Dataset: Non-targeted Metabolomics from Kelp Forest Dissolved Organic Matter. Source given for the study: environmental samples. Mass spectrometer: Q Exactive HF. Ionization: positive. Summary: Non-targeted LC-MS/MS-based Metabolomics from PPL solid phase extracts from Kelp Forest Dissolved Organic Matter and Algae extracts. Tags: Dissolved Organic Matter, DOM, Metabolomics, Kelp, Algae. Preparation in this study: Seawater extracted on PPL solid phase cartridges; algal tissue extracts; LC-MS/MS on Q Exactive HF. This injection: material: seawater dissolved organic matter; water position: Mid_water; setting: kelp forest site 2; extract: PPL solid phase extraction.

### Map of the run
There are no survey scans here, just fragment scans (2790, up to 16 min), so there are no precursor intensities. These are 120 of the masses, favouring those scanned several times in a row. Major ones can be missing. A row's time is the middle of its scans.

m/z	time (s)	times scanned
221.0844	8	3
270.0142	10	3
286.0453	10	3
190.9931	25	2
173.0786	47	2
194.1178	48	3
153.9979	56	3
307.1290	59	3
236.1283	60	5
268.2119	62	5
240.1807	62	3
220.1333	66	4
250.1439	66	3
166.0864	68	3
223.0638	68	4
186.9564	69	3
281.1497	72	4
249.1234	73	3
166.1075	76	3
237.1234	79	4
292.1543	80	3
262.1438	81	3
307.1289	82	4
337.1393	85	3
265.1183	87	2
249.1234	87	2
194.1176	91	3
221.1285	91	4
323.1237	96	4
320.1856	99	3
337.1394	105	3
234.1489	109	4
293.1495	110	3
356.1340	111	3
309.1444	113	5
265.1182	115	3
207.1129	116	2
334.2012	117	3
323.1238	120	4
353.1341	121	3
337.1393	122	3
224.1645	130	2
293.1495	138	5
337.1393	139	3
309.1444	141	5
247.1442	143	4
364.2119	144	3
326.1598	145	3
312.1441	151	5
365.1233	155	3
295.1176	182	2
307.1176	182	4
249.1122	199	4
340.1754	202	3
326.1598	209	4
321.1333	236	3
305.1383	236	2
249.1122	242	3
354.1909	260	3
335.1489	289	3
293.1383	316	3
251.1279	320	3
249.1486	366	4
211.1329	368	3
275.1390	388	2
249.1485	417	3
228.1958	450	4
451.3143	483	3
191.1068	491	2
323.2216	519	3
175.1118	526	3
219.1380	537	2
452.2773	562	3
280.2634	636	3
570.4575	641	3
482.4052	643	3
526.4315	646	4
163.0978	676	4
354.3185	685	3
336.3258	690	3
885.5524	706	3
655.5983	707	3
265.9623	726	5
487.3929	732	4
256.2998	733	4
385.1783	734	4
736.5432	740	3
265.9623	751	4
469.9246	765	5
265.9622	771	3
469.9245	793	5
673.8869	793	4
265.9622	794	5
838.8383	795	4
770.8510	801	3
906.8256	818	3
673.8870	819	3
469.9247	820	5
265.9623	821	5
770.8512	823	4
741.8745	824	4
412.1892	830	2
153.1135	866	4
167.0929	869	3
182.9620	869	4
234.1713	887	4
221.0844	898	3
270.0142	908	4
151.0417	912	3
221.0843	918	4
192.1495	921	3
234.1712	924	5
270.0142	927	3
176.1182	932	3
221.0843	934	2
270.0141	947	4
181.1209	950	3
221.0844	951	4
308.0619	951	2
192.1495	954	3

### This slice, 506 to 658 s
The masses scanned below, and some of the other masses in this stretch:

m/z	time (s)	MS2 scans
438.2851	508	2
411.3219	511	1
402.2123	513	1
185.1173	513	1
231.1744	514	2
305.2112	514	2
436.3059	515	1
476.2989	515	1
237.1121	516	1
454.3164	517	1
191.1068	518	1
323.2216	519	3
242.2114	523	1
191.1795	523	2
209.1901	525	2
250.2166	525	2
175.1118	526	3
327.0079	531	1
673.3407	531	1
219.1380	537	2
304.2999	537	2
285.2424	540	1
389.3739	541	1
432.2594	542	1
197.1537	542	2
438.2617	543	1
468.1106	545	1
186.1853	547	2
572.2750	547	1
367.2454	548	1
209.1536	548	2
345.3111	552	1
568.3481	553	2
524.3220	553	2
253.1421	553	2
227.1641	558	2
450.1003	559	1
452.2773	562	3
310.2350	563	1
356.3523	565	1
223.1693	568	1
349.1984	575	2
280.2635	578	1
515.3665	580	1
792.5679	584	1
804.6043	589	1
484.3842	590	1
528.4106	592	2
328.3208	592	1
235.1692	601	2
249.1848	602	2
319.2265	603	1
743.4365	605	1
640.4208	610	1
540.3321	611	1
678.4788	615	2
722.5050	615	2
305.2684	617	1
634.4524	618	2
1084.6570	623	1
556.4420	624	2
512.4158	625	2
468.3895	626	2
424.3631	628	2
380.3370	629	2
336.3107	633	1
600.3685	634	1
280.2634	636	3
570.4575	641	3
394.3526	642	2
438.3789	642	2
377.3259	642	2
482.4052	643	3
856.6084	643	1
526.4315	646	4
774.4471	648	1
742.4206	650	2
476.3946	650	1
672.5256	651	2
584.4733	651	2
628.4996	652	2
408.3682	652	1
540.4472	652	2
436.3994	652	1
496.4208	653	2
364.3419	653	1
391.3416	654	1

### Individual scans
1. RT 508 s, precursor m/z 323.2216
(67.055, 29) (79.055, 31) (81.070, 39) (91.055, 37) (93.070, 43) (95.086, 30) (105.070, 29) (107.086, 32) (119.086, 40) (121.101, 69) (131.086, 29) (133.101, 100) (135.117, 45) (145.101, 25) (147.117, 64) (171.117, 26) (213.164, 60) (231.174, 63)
Composition C19H31O4+; not identified further.
Peak formulas, by exact mass:
- 231.174 C16H23O+ loss of C3H8O3
- 213.164 C16H21+
- 171.117 C13H15+
- 147.117 C11H15+
- 145.101 C11H13+
- 135.117 C10H15+
- 133.101 C10H13+
- 131.086 C10H11+
- 121.101 C9H13+
- 119.086 C9H11+
- 107.086 C8H11+
- 105.070 C8H9+
- 95.086 C7H11+
- 93.070 C7H9+
- 91.055 C7H7+
- 81.070 C6H9+
- 79.055 C6H7+
- 67.055 C5H7+

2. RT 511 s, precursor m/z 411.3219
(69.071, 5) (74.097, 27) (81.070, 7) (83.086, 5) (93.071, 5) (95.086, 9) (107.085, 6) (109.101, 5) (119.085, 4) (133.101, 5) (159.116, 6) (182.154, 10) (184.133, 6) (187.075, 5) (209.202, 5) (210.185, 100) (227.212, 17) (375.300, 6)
Ion formula probably C23H43N2O4+.
Peak formulas, by exact mass:
- 227.212 C13H27N2O+
- 210.185 C13H24NO+
- 209.202 C13H25N2+
- 187.075 C12H11O2+
- 184.133 C10H18NO2+
- 182.154 C11H20NO+
- 133.101 C10H13+
- 119.085 C9H11+
- 109.101 C8H13+
- 107.085 C8H11+
- 95.086 C7H11+
- 93.071 C7H9+
- 83.086 C6H11+
- 81.070 C6H9+
- 74.097 C4H12N+
- 69.071 C5H9+

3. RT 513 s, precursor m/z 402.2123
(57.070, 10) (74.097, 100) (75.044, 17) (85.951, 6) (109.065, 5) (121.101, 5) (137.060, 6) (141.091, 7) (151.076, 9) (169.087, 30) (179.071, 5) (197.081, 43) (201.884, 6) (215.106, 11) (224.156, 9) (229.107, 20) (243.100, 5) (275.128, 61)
Composition C19H32NO8+; not identified further.
Peak formulas, by exact mass:
- 275.128 C16H19O4+
- 215.106 C14H15O2+
- 197.081 C10H13O4+
- 179.071 C10H11O3+
- 169.087 C9H13O3+
- 151.076 C9H11O2+
- 141.091 C8H13O2+
- 137.060 C8H9O2+
- 121.101 C9H13+
- 109.065 C7H9O+
- 75.044 C3H7O2+
- 57.070 C4H9+

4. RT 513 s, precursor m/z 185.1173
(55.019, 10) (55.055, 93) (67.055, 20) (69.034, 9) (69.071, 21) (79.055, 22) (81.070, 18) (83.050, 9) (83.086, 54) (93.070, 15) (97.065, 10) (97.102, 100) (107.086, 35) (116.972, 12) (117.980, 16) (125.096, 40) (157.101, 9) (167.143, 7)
Composition C10H17O3+; not identified further.
Ranked candidates for C10H18O4 [M+H-H2O]+:
- COC(=O)CCCCCCCC(=O)O: 22%
- Sebacic acid, O=C(O)CCCCCCCCC(=O)O: 4%
- other: 74%
Peak formulas, by exact mass:
- 125.096 C8H13O+ loss of C2H4O2
- 107.086 C8H11+ loss of C2H6O3
- 97.102 C7H13+ loss of C3H4O3
- 97.065 C6H9O+ loss of C4H8O2
- 93.070 C7H9+ loss of C3H8O3
- 83.086 C6H11+
- 83.050 C5H7O+
- 81.070 C6H9+
- 79.055 C6H7+
- 69.071 C5H9+
- 69.034 C4H5O+
- 67.055 C5H7+
- 55.055 C4H7+
- 55.019 C3H3O+

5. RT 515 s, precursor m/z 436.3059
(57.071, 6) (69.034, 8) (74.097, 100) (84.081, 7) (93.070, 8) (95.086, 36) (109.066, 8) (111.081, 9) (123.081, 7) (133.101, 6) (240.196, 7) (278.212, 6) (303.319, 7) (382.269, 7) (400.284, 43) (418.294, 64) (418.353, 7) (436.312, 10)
Composition C25H42NO5+; not identified further.
Peak formulas, by exact mass:
- 436.312 C25H42NO5+ (precursor)
- 278.212 C17H28NO2+
- 240.196 C14H26NO2+
- 133.101 C10H13+
- 123.081 C8H11O+
- 111.081 C7H11O+
- 109.066 C7H9O+
- 95.086 C7H11+
- 93.070 C7H9+
- 84.081 C5H10N+
- 74.097 C4H12N+
- 69.034 C4H5O+
- 57.071 C4H9+

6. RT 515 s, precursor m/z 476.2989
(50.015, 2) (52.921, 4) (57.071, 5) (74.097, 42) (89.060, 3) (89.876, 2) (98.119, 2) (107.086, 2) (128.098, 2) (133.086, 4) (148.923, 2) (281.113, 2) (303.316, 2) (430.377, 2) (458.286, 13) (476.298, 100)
Composition C25H43NNaO6+; not identified further. Another ion of the same compound would help confirm this.
Peak formulas, by exact mass:
- 476.298 C25H43NNaO6+ (precursor)
- 107.086 C8H11+
- 74.097 C4H12N+
- 57.071 C4H9+

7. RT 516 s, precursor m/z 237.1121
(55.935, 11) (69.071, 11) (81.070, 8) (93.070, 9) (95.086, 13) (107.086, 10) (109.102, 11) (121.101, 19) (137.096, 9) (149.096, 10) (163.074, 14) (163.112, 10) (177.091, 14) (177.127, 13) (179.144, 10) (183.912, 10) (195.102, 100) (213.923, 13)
Composition C13H17O4+; not identified further.
Peak formulas, by exact mass:
- 195.102 C11H15O3+ loss of C2H2O
- 177.091 C11H13O2+ loss of C2H4O2
- 163.112 C11H15O+ loss of C2H2O3
- 149.096 C10H13O+ loss of C3H4O3
- 137.096 C9H13O+
- 121.101 C9H13+
- 109.102 C8H13+
- 107.086 C8H11+
- 95.086 C7H11+
- 93.070 C7H9+
- 81.070 C6H9+
- 69.071 C5H9+

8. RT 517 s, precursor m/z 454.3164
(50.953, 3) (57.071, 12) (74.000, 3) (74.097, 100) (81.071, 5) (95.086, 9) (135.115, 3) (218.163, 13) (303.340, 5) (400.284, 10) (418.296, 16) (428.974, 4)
Composition C25H44NO6+; not identified further.
Peak formulas, by exact mass:
- 418.296 C25H40NO4+ loss of 2 H2O
- 95.086 C7H11+
- 81.071 C6H9+
- 74.097 C4H12N+
- 57.071 C4H9+

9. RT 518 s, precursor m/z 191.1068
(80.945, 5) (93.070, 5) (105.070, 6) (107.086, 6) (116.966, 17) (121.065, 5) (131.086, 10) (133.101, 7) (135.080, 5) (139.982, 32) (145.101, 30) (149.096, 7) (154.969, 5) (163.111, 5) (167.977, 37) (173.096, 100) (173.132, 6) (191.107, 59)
Composition C12H15O2+; not identified further.
Ranked candidates for C12H14O2 [M+H]+:
- Ligustilide, CCCC=C1OC(=O)C2=C1CCC=C2: 14%
- other: 86%
Peak formulas, by exact mass:
- 191.107 C12H15O2+ (precursor)
- 173.096 C12H13O+ loss of H2O
- 163.111 C11H15O+ loss of CO
- 149.096 C10H13O+ loss of C2H2O
- 145.101 C11H13+ loss of CH2O2
- 135.080 C9H11O+ loss of C3H4O
- 133.101 C10H13+ loss of C2H2O2
- 131.086 C10H11+ loss of C2H4O2
- 121.065 C8H9O+ loss of C4H6O
- 107.086 C8H11+ loss of C4H4O2
- 105.070 C8H9+ loss of C4H6O2
- 93.070 C7H9+ loss of C5H6O2

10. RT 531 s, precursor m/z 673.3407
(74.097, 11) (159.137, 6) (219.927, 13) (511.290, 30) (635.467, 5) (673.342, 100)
Composition C31H54NaO14+; not identified further. Another ion of the same compound would help confirm this.

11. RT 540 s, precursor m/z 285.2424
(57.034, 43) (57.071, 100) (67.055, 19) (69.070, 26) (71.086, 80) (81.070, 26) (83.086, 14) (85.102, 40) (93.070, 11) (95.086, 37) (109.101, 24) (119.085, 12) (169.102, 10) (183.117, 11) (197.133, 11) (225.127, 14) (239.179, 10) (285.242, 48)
Likely formula C17H34O4 ([M+H-H2O]+, ion C17H33O3+).
Peak formulas, by exact mass:
- 285.242 C17H33O3+ (precursor)
- 119.085 C9H11+
- 109.101 C8H13+
- 95.086 C7H11+
- 93.070 C7H9+
- 85.102 C6H13+
- 83.086 C6H11+
- 81.070 C6H9+
- 71.086 C5H11+
- 69.070 C5H9+
- 67.055 C5H7+
- 57.071 C4H9+
- 57.034 C3H5O+

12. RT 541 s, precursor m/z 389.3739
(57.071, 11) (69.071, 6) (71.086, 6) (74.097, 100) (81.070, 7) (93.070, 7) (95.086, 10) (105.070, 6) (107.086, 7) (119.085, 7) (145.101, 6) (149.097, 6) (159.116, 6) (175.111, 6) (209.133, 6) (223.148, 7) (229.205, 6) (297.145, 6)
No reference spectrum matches. Candidate ion formulas, none certain: C22H49N2O3+, score 0.44. Fragments with one fitting formula: 149.097 C10H13O+, 145.101 C11H13+, 119.085 C9H11+, 107.086 C8H11+, 105.070 C8H9+, 95.086 C7H11+, 93.070 C7H9+, 81.070 C6H9+, 74.097 C4H12N+, 71.086 C5H11+.

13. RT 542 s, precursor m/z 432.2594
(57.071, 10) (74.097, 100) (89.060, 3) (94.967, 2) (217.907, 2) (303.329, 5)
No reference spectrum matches. Candidate ion formulas, none certain: C21H38NO8+, score 0.47. Fragments with one fitting formula: 74.097 C4H12N+.

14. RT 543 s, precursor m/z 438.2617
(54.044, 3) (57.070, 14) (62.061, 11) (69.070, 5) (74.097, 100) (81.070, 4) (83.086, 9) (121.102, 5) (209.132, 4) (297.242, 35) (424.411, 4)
Lipid: LPE 15:1 (C20H40NO7P, [M+H]+).
Peak formulas, by exact mass:
- 121.102 C9H13+
- 83.086 C6H11+
- 81.070 C6H9+
- 74.097 C4H12N+
- 69.070 C5H9+
- 62.061 C2H8NO+
- 57.070 C4H9+

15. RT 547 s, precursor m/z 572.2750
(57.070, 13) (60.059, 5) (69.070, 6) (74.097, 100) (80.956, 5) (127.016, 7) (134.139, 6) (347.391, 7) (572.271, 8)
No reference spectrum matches. Formula: undetermined. Fragments with one fitting formula: 74.097 C4H12N+, 69.070 C5H9+, 57.070 C4H9+.

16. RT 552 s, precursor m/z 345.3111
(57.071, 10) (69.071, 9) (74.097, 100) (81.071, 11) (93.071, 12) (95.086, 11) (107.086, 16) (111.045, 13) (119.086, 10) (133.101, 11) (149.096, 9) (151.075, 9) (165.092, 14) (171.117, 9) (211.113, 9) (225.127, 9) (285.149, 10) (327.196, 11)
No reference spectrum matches. Candidate ion formulas, none certain: C19H41N2O3+, score 0.40. Fragments with one fitting formula: 133.101 C10H13+, 119.086 C9H11+, 111.045 C6H7O2+, 107.086 C8H11+, 95.086 C7H11+, 93.071 C7H9+, 74.097 C4H12N+.

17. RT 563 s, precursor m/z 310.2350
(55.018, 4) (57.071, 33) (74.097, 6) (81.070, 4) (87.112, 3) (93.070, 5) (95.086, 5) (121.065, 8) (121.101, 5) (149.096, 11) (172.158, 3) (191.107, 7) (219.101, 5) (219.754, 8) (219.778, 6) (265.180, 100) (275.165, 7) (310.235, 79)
Ion formula probably C16H33NNaO3+. Another ion of the same compound would help confirm this.

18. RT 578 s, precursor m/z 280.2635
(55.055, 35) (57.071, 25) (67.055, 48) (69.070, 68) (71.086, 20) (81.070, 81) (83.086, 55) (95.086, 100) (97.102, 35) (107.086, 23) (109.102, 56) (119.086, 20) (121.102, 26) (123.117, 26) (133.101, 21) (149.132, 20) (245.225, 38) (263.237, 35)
A weak lead: FA 18:2 amide, C18H33NO, [M+H]+.
Peak formulas, by exact mass:
- 263.237 C18H31O+ loss of NH3
- 149.132 C11H17+
- 133.101 C10H13+
- 123.117 C9H15+
- 121.102 C9H13+
- 119.086 C9H11+
- 109.102 C8H13+
- 107.086 C8H11+
- 97.102 C7H13+
- 95.086 C7H11+
- 83.086 C6H11+
- 81.070 C6H9+
- 71.086 C5H11+
- 69.070 C5H9+
- 67.055 C5H7+
- 57.071 C4H9+
- 55.055 C4H7+

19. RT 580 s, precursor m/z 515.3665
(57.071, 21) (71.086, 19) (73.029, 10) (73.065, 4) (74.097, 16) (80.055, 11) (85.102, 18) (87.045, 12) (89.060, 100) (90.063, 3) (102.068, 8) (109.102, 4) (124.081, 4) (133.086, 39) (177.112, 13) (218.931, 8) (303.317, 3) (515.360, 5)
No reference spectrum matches. Formula: undetermined. Fragments with one fitting formula: 133.086 C6H13O3+, 89.060 C4H9O2+, 87.045 C4H7O2+, 85.102 C6H13+, 74.097 C4H12N+, 71.086 C5H11+. Possible markers: 133.086 (polyethylene glycol unit), 89.060 (polyethylene glycol unit).

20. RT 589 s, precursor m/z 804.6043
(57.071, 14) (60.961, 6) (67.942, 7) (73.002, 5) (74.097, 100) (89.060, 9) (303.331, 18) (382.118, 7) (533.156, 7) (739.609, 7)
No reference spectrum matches. Formula: undetermined. Fragments with one fitting formula: 89.060 C4H9O2+, 74.097 C4H12N+.

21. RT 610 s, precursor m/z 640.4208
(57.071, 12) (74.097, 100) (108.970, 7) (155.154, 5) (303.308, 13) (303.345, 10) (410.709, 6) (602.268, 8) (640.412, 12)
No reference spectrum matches. Candidate ion formulas, none certain: C38H58NO7+, score 0.13. Fragments with one fitting formula: 155.154 C9H19N2+, 74.097 C4H12N+.

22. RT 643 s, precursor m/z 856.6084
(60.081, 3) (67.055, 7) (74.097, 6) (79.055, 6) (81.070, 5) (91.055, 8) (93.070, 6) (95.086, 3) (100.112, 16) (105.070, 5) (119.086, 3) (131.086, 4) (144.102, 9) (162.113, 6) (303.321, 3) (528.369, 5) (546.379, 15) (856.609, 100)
Ion formula probably C54H82NO7+.
Peak formulas, by exact mass:
- 856.609 C54H82NO7+ (precursor)
- 528.369 C32H50NO5+
- 162.113 C7H16NO3+
- 144.102 C7H14NO2+
- 131.086 C10H11+
- 119.086 C9H11+
- 105.070 C8H9+
- 100.112 C6H14N+
- 95.086 C7H11+
- 93.070 C7H9+
- 91.055 C7H7+
- 81.070 C6H9+
- 79.055 C6H7+
- 74.097 C4H12N+
- 67.055 C5H7+
- 60.081 C3H10N+

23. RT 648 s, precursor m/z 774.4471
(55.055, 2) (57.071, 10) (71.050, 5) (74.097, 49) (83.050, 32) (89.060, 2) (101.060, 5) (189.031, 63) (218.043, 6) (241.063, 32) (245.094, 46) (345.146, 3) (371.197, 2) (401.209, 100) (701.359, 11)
Ion formula probably C41H70KNO8P+. Another ion of the same compound would help confirm this.
Peak formulas, by exact mass:
- 701.359 C37H59KO8P+ loss of C4H11N
- 101.060 C5H9O2+
- 83.050 C5H7O+
- 74.097 C4H12N+
- 71.050 C4H7O+
- 57.071 C4H9+

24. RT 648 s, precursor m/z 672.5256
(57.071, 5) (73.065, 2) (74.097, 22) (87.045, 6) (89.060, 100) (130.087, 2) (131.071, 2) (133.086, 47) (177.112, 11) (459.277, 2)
Ion formula probably C34H74NO11+. Likely class: Organooxygen compounds.
Peak formulas, by exact mass:
- 177.112 C8H17O4+
- 133.086 C6H13O3+
- 89.060 C4H9O2+
- 87.045 C4H7O2+
- 57.071 C4H9+

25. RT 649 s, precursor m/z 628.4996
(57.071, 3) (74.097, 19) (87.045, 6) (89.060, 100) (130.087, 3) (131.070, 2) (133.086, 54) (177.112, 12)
[M+NH4]+ of C32H66O10; a weak lead is CCCCCCCCCCCCCCOCCOCCOCCOCCOCCOCCOCCOCCOCCO or something close to it.
Peak formulas, by exact mass:
- 177.112 C8H17O4+
- 133.086 C6H13O3+
- 89.060 C4H9O2+
- 87.045 C4H7O2+

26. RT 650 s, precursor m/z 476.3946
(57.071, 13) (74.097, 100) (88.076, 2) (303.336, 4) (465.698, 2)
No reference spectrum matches. Candidate ion formulas, none certain: C26H54NO6+, score 0.64. Fragments with one fitting formula: 74.097 C4H12N+.

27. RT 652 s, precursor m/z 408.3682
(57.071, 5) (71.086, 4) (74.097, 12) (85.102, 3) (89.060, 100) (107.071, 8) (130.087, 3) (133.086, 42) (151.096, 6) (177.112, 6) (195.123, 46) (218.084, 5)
[M+NH4]+ of C22H46O5; a weak lead is 2-[2-[2-(2-tetradecoxyethoxy)ethoxy]ethoxy]ethanol, CCCCCCCCCCCCCCOCCOCCOCCOCCO or something close to it.
Peak formulas, by exact mass:
- 195.123 C8H19O5+
- 151.096 C6H15O4+
- 107.071 C4H11O3+
- 71.086 C5H11+
- 57.071 C4H9+

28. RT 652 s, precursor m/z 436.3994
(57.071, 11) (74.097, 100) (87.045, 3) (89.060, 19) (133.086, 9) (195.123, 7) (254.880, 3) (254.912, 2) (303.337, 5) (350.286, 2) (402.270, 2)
Ion formula probably C24H54NO5+. Likely class: Organooxygen compounds.
Peak formulas, by exact mass:
- 195.123 C8H19O5+
- 57.071 C4H9+

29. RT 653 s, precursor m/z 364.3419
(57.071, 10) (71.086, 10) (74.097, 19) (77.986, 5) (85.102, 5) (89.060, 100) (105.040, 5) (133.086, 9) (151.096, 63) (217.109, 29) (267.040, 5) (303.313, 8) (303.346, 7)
Likely formula C20H42O4 ([M+NH4]+, ion C20H46NO4+).
Ranked candidates for C20H42O4 [M+NH4]+:
- 2-[2-(2-tetradecoxyethoxy)ethoxy]ethanol, CCCCCCCCCCCCCCOCCOCCOCCO: 51%
- 2-[2-(2-tetradecan-2-yloxyethoxy)ethoxy]ethanol, CCCCCCCCCCCCC(C)OCCOCCOCCO: 5%
- other: 44%
Peak formulas, by exact mass:
- 151.096 C6H15O4+
- 85.102 C6H13+
- 71.086 C5H11+
- 57.071 C4H9+

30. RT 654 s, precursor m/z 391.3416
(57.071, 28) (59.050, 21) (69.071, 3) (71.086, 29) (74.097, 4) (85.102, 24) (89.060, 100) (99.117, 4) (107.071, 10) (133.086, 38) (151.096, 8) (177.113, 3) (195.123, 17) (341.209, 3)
Appears at about the same time as scan 27, and the two masses fit one molecule, C22H46O5, as [M+NH4]+ there and [M+H]+ here. [M+H]+ of C22H46O5; a weak lead is 2-[2-[2-(2-tetradecoxyethoxy)ethoxy]ethoxy]ethanol, CCCCCCCCCCCCCCOCCOCCOCCOCCO or something close to it.
Peak formulas, by exact mass:
- 195.123 C8H19O5+
- 151.096 C6H15O4+
- 107.071 C4H11O3+
- 85.102 C6H13+
- 71.086 C5H11+
- 59.050 C3H7O+
- 57.071 C4H9+

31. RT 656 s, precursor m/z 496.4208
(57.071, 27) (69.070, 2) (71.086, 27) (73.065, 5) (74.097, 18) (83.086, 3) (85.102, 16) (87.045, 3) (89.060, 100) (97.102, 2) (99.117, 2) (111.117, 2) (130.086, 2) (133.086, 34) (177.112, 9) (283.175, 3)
[M+NH4]+ of C26H54O7; a weak lead is 3,6,9,12,15,18-Hexaoxadotriacontan-1-ol, CCCCCCCCCCCCCCOCCOCCOCCOCCOCCOCCO or something close to it.
Peak formulas, by exact mass:
- 85.102 C6H13+
- 73.065 C4H9O+
- 71.086 C5H11+
- 57.071 C4H9+

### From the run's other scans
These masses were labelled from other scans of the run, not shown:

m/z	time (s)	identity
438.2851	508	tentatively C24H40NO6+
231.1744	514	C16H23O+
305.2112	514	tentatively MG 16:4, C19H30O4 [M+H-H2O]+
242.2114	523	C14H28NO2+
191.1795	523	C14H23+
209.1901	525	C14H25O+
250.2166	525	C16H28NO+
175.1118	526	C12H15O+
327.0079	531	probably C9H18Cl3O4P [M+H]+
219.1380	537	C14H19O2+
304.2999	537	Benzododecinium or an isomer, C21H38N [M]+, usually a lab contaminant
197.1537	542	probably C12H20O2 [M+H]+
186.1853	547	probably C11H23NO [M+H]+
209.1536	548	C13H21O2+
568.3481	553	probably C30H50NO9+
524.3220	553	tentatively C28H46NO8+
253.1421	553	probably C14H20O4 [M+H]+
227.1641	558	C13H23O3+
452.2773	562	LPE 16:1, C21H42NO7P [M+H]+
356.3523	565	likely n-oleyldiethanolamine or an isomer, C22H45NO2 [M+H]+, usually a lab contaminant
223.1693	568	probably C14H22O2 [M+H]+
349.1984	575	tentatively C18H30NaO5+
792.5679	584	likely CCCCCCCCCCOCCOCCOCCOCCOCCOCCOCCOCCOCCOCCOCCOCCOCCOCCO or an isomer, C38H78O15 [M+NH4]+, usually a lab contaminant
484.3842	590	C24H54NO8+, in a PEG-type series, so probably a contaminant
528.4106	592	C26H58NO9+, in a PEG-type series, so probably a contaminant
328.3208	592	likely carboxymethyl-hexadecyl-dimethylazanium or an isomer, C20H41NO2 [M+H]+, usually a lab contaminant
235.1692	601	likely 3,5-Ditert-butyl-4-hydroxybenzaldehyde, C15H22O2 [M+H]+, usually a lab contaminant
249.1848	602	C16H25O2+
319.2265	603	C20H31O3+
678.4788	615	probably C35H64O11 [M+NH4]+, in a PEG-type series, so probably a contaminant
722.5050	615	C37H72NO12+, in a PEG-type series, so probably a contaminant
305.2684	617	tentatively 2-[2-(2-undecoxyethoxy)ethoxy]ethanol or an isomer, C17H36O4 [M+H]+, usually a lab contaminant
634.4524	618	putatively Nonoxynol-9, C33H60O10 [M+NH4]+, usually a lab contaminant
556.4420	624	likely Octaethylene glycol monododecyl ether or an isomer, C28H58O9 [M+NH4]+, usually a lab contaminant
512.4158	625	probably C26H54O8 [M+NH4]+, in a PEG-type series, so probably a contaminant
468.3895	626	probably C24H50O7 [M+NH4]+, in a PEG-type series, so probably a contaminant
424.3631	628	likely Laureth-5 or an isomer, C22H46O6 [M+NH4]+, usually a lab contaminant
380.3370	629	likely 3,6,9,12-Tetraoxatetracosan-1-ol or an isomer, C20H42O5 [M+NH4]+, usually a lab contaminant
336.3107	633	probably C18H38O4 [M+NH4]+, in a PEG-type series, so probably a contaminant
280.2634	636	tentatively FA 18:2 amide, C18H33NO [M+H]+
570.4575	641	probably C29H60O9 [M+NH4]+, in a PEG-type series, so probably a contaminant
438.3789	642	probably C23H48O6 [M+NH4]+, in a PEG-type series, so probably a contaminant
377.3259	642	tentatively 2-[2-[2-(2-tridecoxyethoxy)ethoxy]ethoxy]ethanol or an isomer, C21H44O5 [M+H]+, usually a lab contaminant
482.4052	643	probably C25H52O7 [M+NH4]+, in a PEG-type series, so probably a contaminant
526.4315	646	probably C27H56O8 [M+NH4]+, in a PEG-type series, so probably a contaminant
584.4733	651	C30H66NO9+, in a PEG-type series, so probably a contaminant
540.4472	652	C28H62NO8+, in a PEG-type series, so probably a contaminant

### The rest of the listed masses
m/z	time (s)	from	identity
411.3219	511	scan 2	tentatively C23H43N2O4+
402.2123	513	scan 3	C19H32NO8+
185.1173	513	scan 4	C10H17O3+
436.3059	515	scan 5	C25H42NO5+
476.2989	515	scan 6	probably C25H43NNaO6+
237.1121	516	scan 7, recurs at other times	C13H17O4+ (perhaps background, or a peak's tail)
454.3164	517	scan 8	C25H44NO6+
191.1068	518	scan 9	C12H15O2+
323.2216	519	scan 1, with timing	probably [M+H]+ of the molecule that gives 305.2112 (tentatively MG 16:4)
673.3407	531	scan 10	probably C31H54NaO14+
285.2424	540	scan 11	probably C17H34O4 [M+H-H2O]+
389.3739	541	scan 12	not assigned
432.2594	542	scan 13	not assigned
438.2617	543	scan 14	LPE 15:1, C20H40NO7P [M+H]+
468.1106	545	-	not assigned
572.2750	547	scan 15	not assigned
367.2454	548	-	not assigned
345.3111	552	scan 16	not assigned
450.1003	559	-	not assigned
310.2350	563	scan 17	tentatively C16H33NNaO3+
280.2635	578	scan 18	tentatively FA 18:2 amide, C18H33NO [M+H]+
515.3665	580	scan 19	not assigned
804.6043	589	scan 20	not assigned
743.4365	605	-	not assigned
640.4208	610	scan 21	not assigned
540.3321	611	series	probably a PEG-type polymer or detergent, one of a series with steps of C2H4O
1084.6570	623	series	probably a PEG-type polymer or detergent, one of a series with steps of C2H4O
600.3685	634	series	probably a PEG-type polymer or detergent, one of a series with steps of C2H4O
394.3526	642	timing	probably [M+NH4]+ of the molecule that gives 377.3259 (C21H44O5), usually a lab contaminant
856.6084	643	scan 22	tentatively C54H82NO7+
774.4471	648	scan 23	tentatively C41H70KNO8P+
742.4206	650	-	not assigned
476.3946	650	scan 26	not assigned
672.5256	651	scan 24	tentatively C34H74NO11+, in a PEG-type series, so probably a contaminant
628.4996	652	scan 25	tentatively CCCCCCCCCCCCCCOCCOCCOCCOCCOCCOCCOCCOCCOCCO or an isomer, C32H66O10 [M+NH4]+, usually a lab contaminant
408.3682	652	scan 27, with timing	probably [M+NH4]+ of the molecule that gives 391.3416 (C22H46O5), usually a lab contaminant
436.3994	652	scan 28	tentatively C24H54NO5+, in a PEG-type series, so probably a contaminant
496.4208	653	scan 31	tentatively 3,6,9,12,15,18-Hexaoxadotriacontan-1-ol or an isomer, C26H54O7 [M+NH4]+, usually a lab contaminant
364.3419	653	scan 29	probably C20H42O4 [M+NH4]+, in a PEG-type series, so probably a contaminant
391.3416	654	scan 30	tentatively 2-[2-[2-(2-tetradecoxyethoxy)ethoxy]ethoxy]ethanol or an isomer, C22H46O5 [M+H]+, usually a lab contaminant

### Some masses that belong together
- At 514 s, 2 masses probably come from one molecule, tentatively MG 16:4 (C19H30O4): 305.2112 [M+H-H2O]+ and 323.2216 [M+H]+.
- At 642 s, 2 masses probably come from one molecule, tentatively 2-[2-[2-(2-tridecoxyethoxy)ethoxy]ethoxy]ethanol or an isomer (C21H44O5), usually a lab contaminant: 377.3259 [M+H]+ and 394.3526 [M+NH4]+.
- At 654 s, 2 masses probably come from one molecule, tentatively 2-[2-[2-(2-tetradecoxyethoxy)ethoxy]ethoxy]ethanol or an isomer (C22H46O5), usually a lab contaminant: 391.3416 [M+H]+ and 408.3682 [M+NH4]+.